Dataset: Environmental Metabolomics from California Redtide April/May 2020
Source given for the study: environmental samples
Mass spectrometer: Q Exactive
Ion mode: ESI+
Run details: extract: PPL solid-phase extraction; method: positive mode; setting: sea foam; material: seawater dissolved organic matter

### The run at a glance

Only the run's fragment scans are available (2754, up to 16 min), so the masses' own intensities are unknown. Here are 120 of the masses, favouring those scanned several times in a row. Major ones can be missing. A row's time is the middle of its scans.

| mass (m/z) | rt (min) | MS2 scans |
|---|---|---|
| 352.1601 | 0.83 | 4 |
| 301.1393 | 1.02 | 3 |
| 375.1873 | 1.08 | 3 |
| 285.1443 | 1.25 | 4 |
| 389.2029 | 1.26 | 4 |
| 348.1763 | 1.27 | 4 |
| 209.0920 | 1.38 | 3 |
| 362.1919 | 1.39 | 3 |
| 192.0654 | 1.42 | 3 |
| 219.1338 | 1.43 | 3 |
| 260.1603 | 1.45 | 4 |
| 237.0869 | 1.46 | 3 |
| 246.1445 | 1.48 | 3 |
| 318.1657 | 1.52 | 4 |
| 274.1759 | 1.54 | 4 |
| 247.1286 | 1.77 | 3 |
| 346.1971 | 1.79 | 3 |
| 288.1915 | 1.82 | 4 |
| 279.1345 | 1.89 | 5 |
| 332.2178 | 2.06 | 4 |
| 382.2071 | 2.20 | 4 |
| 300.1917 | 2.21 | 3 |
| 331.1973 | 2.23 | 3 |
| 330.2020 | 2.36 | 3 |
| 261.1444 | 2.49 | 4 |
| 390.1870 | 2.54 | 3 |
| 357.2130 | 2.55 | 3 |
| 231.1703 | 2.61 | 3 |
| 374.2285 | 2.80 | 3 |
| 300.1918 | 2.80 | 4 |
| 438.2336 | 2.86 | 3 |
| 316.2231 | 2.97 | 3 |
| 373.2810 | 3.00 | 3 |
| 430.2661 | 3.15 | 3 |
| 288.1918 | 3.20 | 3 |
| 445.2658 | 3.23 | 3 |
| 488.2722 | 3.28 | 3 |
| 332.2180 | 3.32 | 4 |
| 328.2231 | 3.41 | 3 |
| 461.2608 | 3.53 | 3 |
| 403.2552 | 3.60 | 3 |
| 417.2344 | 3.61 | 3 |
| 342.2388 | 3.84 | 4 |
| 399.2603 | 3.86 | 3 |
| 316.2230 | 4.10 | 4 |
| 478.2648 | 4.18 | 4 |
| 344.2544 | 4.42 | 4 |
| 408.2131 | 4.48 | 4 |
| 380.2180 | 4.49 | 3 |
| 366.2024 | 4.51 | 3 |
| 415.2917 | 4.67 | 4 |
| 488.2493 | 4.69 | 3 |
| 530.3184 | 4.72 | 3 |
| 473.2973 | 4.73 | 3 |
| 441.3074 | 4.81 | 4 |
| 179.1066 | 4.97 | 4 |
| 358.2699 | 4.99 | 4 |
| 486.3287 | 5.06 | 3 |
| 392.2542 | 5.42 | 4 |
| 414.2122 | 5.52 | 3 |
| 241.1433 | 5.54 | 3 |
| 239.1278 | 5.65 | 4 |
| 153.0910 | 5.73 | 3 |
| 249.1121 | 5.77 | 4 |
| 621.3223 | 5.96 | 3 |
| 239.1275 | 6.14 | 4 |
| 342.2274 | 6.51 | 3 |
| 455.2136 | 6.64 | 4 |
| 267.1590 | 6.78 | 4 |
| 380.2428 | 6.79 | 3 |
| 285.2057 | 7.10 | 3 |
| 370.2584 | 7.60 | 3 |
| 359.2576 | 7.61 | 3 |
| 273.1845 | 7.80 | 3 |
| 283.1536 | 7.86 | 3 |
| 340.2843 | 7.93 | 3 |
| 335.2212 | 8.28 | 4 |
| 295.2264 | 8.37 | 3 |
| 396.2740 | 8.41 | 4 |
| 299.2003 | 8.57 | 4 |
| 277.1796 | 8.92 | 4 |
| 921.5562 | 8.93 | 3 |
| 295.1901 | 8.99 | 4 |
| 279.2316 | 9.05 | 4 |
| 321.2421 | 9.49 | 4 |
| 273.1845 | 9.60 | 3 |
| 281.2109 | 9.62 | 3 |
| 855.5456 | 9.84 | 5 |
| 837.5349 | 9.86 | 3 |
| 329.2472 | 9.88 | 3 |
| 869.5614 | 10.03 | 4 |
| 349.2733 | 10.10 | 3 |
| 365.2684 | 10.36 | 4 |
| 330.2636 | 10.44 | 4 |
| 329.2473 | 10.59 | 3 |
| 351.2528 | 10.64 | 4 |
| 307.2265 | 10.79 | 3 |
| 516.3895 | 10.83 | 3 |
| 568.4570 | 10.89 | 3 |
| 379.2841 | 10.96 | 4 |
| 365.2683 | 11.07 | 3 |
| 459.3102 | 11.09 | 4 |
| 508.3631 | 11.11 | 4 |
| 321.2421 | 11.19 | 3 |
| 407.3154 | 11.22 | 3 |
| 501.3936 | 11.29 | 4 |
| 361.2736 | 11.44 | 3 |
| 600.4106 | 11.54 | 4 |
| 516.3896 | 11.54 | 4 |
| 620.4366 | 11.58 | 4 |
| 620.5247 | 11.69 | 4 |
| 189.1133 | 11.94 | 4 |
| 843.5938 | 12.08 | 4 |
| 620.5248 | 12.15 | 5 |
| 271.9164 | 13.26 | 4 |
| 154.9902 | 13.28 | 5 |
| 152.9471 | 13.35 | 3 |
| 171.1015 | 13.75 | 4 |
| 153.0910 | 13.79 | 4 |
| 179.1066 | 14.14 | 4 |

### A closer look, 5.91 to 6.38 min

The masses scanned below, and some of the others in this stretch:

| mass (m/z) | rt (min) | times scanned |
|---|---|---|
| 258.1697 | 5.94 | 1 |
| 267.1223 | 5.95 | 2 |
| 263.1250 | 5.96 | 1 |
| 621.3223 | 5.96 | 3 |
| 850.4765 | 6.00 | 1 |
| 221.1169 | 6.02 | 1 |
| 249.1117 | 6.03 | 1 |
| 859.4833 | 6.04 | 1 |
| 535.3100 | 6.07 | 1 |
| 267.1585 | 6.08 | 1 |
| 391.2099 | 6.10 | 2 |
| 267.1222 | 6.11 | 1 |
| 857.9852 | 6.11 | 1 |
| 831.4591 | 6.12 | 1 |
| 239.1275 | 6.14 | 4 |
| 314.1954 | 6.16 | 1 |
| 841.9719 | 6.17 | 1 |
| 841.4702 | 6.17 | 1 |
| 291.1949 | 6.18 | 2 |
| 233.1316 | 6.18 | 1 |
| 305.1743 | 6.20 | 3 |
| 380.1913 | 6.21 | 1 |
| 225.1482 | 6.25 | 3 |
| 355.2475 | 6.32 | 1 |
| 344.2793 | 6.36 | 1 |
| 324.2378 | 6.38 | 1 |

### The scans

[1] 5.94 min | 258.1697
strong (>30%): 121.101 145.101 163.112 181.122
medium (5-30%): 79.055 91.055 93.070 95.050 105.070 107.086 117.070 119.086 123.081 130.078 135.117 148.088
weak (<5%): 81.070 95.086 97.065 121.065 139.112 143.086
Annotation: Ion C13H24NO4+, likely [M+NH4]+ of C13H20O4; structure open.
Annotated peaks: 79.055: C6H7+ | 91.055: C7H7+ | 93.070: C7H9+ | 95.050: C6H7O+ | 105.070: C8H9+ | 107.086: C8H11+ | 117.070: C9H9+ | 119.086: C9H11+ | 130.078: C10H10+• | 135.117: C10H15+ | 143.086: C11H11+ | 148.088: C10H12O+• | 163.112: C11H15O+ | 181.122: C11H17O2+ (loss of C2H7NO2)

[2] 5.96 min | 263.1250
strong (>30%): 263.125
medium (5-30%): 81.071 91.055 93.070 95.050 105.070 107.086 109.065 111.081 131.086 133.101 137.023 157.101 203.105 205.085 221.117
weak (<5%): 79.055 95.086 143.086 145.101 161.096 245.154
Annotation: Comes out with scan 1, and together they fit one molecule, C13H20O4, as [M+NH4]+ there and [M+Na]+ here. So this ion is probably C13H20NaO4+.
Annotated peaks: 79.055: C6H7+ | 81.071: C6H9+ | 91.055: C7H7+ | 93.070: C7H9+ | 95.050: C6H7O+ | 95.086: C7H11+ | 105.070: C8H9+ | 107.086: C8H11+ | 109.065: C7H9O+ | 111.081: C7H11O+ | 137.023: C7H5O3+ | 143.086: C11H11+ | 157.101: C12H13+ | 161.096: C11H13O+ | 203.105: C11H16NaO2+ (loss of C2H4O2) | 221.117: C13H17O3+ | 263.125: precursor

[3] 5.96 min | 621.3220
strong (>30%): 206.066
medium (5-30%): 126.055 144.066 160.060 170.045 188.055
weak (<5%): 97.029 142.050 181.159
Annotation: Fragments with one fitting formula: 160.060 C6H10NO4+, 144.066 C6H10NO3+, 126.055 C6H8NO2+.

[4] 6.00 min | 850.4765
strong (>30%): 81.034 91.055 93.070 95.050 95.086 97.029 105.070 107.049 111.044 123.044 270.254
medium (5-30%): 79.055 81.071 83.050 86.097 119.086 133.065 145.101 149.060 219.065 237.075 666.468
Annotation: Fragments with one fitting formula: 123.044 C7H7O2+, 119.086 C9H11+, 111.044 C6H7O2+, 107.049 C7H7O+, 105.070 C8H9+, 97.029 C5H5O2+, 95.086 C7H11+, 95.050 C6H7O+, 93.070 C7H9+, 91.055 C7H7+, 86.097 C5H12N+.

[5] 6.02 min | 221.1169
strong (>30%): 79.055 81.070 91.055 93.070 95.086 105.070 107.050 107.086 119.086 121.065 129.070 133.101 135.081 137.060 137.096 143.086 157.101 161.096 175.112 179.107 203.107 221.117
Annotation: Level 3: related to the [M+H]+ ion of Eremofortin B, C=C(C)C1CC2(C)C(=CC1=O)C1OC1C(O)C2C, with -C2H4 (-28.0313 Da). Formula C13H16O3, [M+H]+. Treat the relationship as a lead only.
Annotated peaks: 79.055: C6H7+ | 81.070: C6H9+ | 91.055: C7H7+ | 93.070: C7H9+ | 95.086: C7H11+ | 105.070: C8H9+ | 107.050: C7H7O+ | 107.086: C8H11+ | 119.086: C9H11+ | 121.065: C8H9O+ | 129.070: C10H9+ (loss of C3H8O3) | 135.081: C9H11O+ (loss of C4H6O2) | 137.060: C8H9O2+ (loss of C5H8O) | 137.096: C9H13O+ (loss of C4H4O2) | 143.086: C11H11+ (loss of C2H6O3) | 157.101: C12H13+ (loss of CH2O2 + H2O) | 161.096: C11H13O+ (loss of C2H4O2) | 175.112: C12H15O+ (loss of CH2O2) | 179.107: C11H15O2+ (loss of C2H2O) | 221.117: precursor

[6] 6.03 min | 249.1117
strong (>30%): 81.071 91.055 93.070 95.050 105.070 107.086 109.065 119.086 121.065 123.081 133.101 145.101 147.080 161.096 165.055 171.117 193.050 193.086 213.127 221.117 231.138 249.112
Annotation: The ion is C14H17O4+.
Annotated peaks: 81.071: C6H9+ | 91.055: C7H7+ | 93.070: C7H9+ | 95.050: C6H7O+ | 105.070: C8H9+ | 107.086: C8H11+ | 109.065: C7H9O+ | 119.086: C9H11+ | 121.065: C8H9O+ | 147.080: C10H11O+ | 161.096: C11H13O+ (loss of C3H4O3) | 165.055: C9H9O3+ (loss of C5H8O) | 171.117: C13H15+ (loss of CH2O4) | 193.050: C10H9O4+ (loss of C4H8) | 193.086: C11H13O3+ (loss of C3H4O) | 221.117: C13H17O3+ (loss of CO) | 249.112: precursor

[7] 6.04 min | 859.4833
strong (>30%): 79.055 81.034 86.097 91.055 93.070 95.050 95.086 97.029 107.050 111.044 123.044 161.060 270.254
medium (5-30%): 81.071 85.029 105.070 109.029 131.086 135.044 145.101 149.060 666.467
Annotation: Fragments with one fitting formula: 123.044 C7H7O2+, 111.044 C6H7O2+, 109.029 C6H5O2+, 107.050 C7H7O+, 105.070 C8H9+, 97.029 C5H5O2+, 95.086 C7H11+, 95.050 C6H7O+, 93.070 C7H9+, 91.055 C7H7+, 86.097 C5H12N+, 85.029 C4H5O2+, 81.034 C5H5O+.

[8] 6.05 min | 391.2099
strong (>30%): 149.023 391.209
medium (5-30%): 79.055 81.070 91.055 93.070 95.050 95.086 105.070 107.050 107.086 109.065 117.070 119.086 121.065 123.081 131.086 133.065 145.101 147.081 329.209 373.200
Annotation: Losses from the precursor: H2O to 373.200. Fragments with one fitting formula: 121.065 C8H9O+, 119.086 C9H11+, 117.070 C9H9+, 109.065 C7H9O+, 107.086 C8H11+, 107.050 C7H7O+, 105.070 C8H9+, 95.086 C7H11+, 95.050 C6H7O+, 93.070 C7H9+, 91.055 C7H7+, 81.070 C6H9+, 79.055 C6H7+.

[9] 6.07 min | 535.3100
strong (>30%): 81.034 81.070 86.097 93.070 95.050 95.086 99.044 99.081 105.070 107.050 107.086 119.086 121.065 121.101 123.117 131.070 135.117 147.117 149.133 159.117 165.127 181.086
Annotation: Fragments with one fitting formula: 165.127 C11H17O+, 159.117 C12H15+, 149.133 C11H17+, 147.117 C11H15+, 135.117 C10H15+, 131.070 C6H11O3+, 123.117 C9H15+, 121.065 C8H9O+, 119.086 C9H11+, 107.086 C8H11+, 107.050 C7H7O+, 105.070 C8H9+, 99.081 C6H11O+, 99.044 C5H7O2+, 95.086 C7H11+, 95.050 C6H7O+, 93.070 C7H9+, 86.097 C5H12N+, 81.070 C6H9+, 81.034 C5H5O+.

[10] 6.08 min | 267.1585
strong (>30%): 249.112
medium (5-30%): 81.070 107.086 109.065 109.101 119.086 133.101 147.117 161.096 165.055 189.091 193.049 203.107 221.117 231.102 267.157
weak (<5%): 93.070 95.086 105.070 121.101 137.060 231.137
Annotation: The ion is C15H23O4+. Much of the strong signal is not assigned to this ion.

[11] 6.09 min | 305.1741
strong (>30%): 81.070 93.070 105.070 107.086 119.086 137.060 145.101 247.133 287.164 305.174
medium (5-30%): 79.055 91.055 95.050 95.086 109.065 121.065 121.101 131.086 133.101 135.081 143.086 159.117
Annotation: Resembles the [M+H-H2O]+ spectrum of 12,15-dihydroxy-7-methyl-8-oxabicyclo[11.3.0]hexadeca-2,10-dien-9-one (CC1CCCC=CC2CC(O)CC2C(O)C=CC(=O)O1, m/z 263.1642); the precursor differs by +C2H2O. Ion formula C18H25O4+. Treat the relationship as a lead only.
Annotated peaks: 79.055: C6H7+ | 81.070: C6H9+ | 91.055: C7H7+ | 93.070: C7H9+ | 95.050: C6H7O+ | 95.086: C7H11+ | 105.070: C8H9+ | 107.086: C8H11+ | 109.065: C7H9O+ | 119.086: C9H11+ | 121.065: C8H9O+ | 135.081: C9H11O+ | 137.060: C8H9O2+ | 143.086: C11H11+ | 159.117: C12H15+ | 287.164: C18H23O3+ (loss of H2O) | 305.174: precursor

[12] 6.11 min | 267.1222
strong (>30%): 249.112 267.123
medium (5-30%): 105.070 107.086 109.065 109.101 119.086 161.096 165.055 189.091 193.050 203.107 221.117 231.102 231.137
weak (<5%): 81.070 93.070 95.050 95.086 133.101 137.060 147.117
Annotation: Ion C14H19O5+, likely [M+H]+ of C14H18O5; structure open.
Annotated peaks: 81.070: C6H9+ | 93.070: C7H9+ | 95.050: C6H7O+ | 95.086: C7H11+ | 105.070: C8H9+ | 107.086: C8H11+ | 109.065: C7H9O+ | 109.101: C8H13+ | 119.086: C9H11+ | 137.060: C8H9O2+ | 147.117: C11H15+ | 161.096: C11H13O+ | 165.055: C9H9O3+ | 189.091: C12H13O2+ (loss of C2H6O3) | 193.050: C10H9O4+ (loss of C4H10O) | 203.107: C13H15O2+ (loss of CH2O2 + H2O) | 221.117: C13H17O3+ (loss of CH2O2) | 231.102: C14H15O3+ (loss of 2 H2O) | 249.112: C14H17O4+ (loss of H2O) | 267.123: precursor

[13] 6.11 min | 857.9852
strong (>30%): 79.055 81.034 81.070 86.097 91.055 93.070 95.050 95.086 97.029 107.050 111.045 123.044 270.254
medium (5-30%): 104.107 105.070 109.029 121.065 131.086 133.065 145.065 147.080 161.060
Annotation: Fragments with one fitting formula: 123.044 C7H7O2+, 121.065 C8H9O+, 111.045 C6H7O2+, 109.029 C6H5O2+, 107.050 C7H7O+, 105.070 C8H9+, 104.107 C5H14NO+, 97.029 C5H5O2+, 95.086 C7H11+, 95.050 C6H7O+, 93.070 C7H9+, 91.055 C7H7+, 86.097 C5H12N+, 81.070 C6H9+, 81.034 C5H5O+.

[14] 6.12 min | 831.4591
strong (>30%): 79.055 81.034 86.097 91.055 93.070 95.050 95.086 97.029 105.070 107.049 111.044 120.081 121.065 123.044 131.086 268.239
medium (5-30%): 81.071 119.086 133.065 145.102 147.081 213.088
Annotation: Fragments with one fitting formula: 123.044 C7H7O2+, 121.065 C8H9O+, 120.081 C8H10N+, 119.086 C9H11+, 111.044 C6H7O2+, 107.049 C7H7O+, 105.070 C8H9+, 97.029 C5H5O2+, 95.086 C7H11+, 95.050 C6H7O+, 93.070 C7H9+, 91.055 C7H7+, 86.097 C5H12N+, 81.034 C5H5O+, 79.055 C6H7+.

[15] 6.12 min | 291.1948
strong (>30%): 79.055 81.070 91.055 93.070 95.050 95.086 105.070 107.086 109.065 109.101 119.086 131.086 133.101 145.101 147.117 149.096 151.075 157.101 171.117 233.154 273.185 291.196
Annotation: The ion is C18H27O3+.
Annotated peaks: 79.055: C6H7+ | 81.070: C6H9+ | 91.055: C7H7+ | 93.070: C7H9+ | 95.050: C6H7O+ | 95.086: C7H11+ | 105.070: C8H9+ | 107.086: C8H11+ | 109.065: C7H9O+ | 109.101: C8H13+ | 119.086: C9H11+ | 147.117: C11H15+ | 149.096: C10H13O+ | 151.075: C9H11O2+ | 157.101: C12H13+ | 171.117: C13H15+ | 233.154: C15H21O2+ (loss of C3H6O) | 273.185: C18H25O2+ (loss of H2O) | 291.196: precursor

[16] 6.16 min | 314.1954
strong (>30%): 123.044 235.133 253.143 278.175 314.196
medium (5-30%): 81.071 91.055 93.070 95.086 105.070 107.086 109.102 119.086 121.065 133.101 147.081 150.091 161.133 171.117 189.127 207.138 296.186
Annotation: Best ion formula, uncertain: C16H28NO5+.
Annotated peaks: 81.071: C6H9+ | 91.055: C7H7+ | 93.070: C7H9+ | 95.086: C7H11+ | 105.070: C8H9+ | 107.086: C8H11+ | 109.102: C8H13+ | 119.086: C9H11+ | 121.065: C8H9O+ | 123.044: C7H7O2+ | 147.081: C10H11O+ | 150.091: C9H12NO+ | 161.133: C12H17+ | 171.117: C13H15+ | 189.127: C13H17O+ | 207.138: C13H19O2+ | 235.133: C14H19O3+ | 253.143: C14H21O4+ (loss of C2H7NO) | 278.175: C16H24NO3+ (loss of 2 H2O) | 296.186: C16H26NO4+ (loss of H2O) | 314.196: precursor

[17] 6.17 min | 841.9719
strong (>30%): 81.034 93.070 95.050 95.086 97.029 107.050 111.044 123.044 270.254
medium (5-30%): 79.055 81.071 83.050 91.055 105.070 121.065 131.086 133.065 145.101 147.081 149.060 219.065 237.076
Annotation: Fragments with one fitting formula: 123.044 C7H7O2+, 121.065 C8H9O+, 111.044 C6H7O2+, 107.050 C7H7O+, 105.070 C8H9+, 97.029 C5H5O2+, 95.086 C7H11+, 95.050 C6H7O+, 93.070 C7H9+, 91.055 C7H7+, 83.050 C5H7O+, 81.034 C5H5O+, 79.055 C6H7+.

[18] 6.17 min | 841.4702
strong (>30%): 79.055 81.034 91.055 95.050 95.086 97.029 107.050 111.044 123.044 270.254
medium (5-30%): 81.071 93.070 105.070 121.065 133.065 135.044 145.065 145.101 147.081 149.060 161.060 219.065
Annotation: Fragments with one fitting formula: 123.044 C7H7O2+, 121.065 C8H9O+, 111.044 C6H7O2+, 107.050 C7H7O+, 105.070 C8H9+, 97.029 C5H5O2+, 95.086 C7H11+, 95.050 C6H7O+, 93.070 C7H9+, 91.055 C7H7+.

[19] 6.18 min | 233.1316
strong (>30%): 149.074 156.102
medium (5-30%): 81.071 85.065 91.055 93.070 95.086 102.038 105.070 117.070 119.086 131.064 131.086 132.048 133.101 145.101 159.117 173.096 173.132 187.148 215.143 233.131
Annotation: Best ion formula, uncertain: C10H21N2O2S+. The call may need more than this one scan.
Annotated peaks: 81.071: C6H9+ | 85.065: C5H9O+ | 91.055: C7H7+ | 93.070: C7H9+ | 95.086: C7H11+ | 102.038: C4H8NS+ | 105.070: C8H9+ | 117.070: C9H9+ | 119.086: C9H11+ | 131.064: C5H11N2S+ | 132.048: C5H10NOS+ | 149.074: C5H13N2OS+ (loss of C5H8O) | 156.102: C8H14NO2+ (loss of C2H7NS) | 233.131: precursor

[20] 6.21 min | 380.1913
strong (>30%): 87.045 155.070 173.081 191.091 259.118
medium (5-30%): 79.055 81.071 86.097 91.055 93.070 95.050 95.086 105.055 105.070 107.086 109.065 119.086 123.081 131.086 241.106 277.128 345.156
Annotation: [M+NH4]+ of C16H26O9; best candidate, uncertain: CC(O)CC(=O)OC(C)CC(=O)OC(C)CC(=O)OC(C)CC(=O)O.
Possible structures for C16H26O9 [M+NH4]+ (probability): 67% CC(O)CC(=O)OC(C)CC(=O)OC(C)CC(=O)OC(C)CC(=O)O | 33% none of these
Annotated peaks: 79.055: C6H7+ | 81.071: C6H9+ | 87.045: C4H7O2+ | 91.055: C7H7+ | 93.070: C7H9+ | 95.050: C6H7O+ | 95.086: C7H11+ | 105.055: C4H9O3+ | 105.070: C8H9+ | 107.086: C8H11+ | 109.065: C7H9O+ | 119.086: C9H11+ | 155.070: C8H11O3+ | 173.081: C8H13O4+ | 191.091: C8H15O5+ | 259.118: C12H19O6+ | 277.128: C12H21O7+ | 345.156: C16H25O8+ (loss of H2O + NH3)

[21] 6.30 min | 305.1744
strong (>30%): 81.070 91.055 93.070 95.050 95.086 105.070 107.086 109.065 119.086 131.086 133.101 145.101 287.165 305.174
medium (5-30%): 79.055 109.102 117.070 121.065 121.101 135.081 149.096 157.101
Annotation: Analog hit: 4-Androsten-11beta-ol-3,17-dione | CC12CC(O)C3C(CCC4=CC(=O)CCC43C)C1CCC2=O | [M+H]+ | delta +1.9793 | +O -CH2. That gives C18H24O4 ([M+H]+). Treat the relationship as a lead only.
Annotated peaks: 79.055: C6H7+ | 81.070: C6H9+ | 91.055: C7H7+ | 93.070: C7H9+ | 95.050: C6H7O+ | 95.086: C7H11+ | 105.070: C8H9+ | 107.086: C8H11+ | 109.065: C7H9O+ | 109.102: C8H13+ | 117.070: C9H9+ | 119.086: C9H11+ | 121.065: C8H9O+ | 135.081: C9H11O+ | 149.096: C10H13O+ | 157.101: C12H13+ | 305.174: precursor

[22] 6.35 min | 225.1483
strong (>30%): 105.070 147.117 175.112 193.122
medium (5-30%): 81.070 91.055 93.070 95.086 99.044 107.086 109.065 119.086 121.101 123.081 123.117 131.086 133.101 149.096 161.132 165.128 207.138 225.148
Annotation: Ion C13H21O3+, likely [M+H]+ of C13H20O3; structure open.
Possible structures for C13H20O3 [M+H]+ (probability): 12% Methyl jasmonate, CCC=CCC1C(=O)CCC1CC(=O)OC | 7% methyl 7-(5-oxocyclopenten-1-yl)heptanoate, COC(=O)CCCCCCC1=CCCC1=O | 81% none of these
Annotated peaks: 81.070: C6H9+ | 91.055: C7H7+ | 93.070: C7H9+ | 95.086: C7H11+ | 99.044: C5H7O2+ | 105.070: C8H9+ | 107.086: C8H11+ | 109.065: C7H9O+ | 119.086: C9H11+ | 123.117: C9H15+ | 147.117: C11H15+ (loss of C2H6O3) | 149.096: C10H13O+ (loss of C3H8O2) | 161.132: C12H17+ (loss of CH2O2 + H2O) | 165.128: C11H17O+ (loss of C2H4O2) | 175.112: C12H15O+ | 193.122: C12H17O2+ (loss of CH4O) | 207.138: C13H19O2+ (loss of H2O) | 225.148: precursor

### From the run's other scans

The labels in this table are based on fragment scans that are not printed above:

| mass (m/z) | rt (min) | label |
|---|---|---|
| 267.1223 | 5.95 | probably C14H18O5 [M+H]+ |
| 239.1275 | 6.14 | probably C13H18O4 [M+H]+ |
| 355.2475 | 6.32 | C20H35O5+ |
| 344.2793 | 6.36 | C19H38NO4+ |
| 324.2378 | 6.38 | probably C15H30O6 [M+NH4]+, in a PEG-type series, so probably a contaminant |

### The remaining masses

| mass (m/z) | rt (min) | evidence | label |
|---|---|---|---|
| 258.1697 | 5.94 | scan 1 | probably C13H20O4 [M+NH4]+ |
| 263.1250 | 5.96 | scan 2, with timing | probably [M+Na]+ of the molecule that gives 258.1697 (C13H20O4) |
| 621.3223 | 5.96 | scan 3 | not assigned |
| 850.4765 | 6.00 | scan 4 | not assigned |
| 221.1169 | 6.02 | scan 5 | probably C13H16O3 [M+H]+ |
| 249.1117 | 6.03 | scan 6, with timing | probably [M+H-H2O]+ of the molecule that gives 267.1222 (C14H18O5) |
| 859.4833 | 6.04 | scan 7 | not assigned |
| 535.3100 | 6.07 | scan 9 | not assigned |
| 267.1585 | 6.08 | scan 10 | probably C15H23O4+ (the spectrum may be mixed) |
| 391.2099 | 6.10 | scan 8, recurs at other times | not assigned (perhaps background, or a peak's tail) |
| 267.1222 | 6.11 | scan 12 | probably C14H18O5 [M+H]+ |
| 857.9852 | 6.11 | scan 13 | not assigned |
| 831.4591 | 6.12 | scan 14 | not assigned |
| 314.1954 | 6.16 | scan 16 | tentatively C16H28NO5+ |
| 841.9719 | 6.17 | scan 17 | not assigned |
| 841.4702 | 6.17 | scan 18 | not assigned |
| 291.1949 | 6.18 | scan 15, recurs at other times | C18H27O3+ (perhaps background, or a peak's tail) |
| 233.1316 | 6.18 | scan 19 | tentatively C10H21N2O2S+ |
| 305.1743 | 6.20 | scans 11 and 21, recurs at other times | probably C18H24O4 [M+H]+ (perhaps background, or a peak's tail) |
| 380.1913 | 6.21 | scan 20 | tentatively CC(O)CC(=O)OC(C)CC(=O)OC(C)CC(=O)OC(C)CC(=O)O, C16H26O9 [M+NH4]+ |
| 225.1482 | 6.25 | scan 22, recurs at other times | probably C13H20O3 [M+H]+ (perhaps background, or a peak's tail) |

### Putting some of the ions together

- At 5.94 min, 2 masses probably come from one molecule, C13H20O4: 258.1697 [M+NH4]+ and 263.1250 [M+Na]+.
- At 6.11 min, 2 masses probably come from one molecule, C14H18O5: 267.1222 [M+H]+ and 249.1117 [M+H-H2O]+.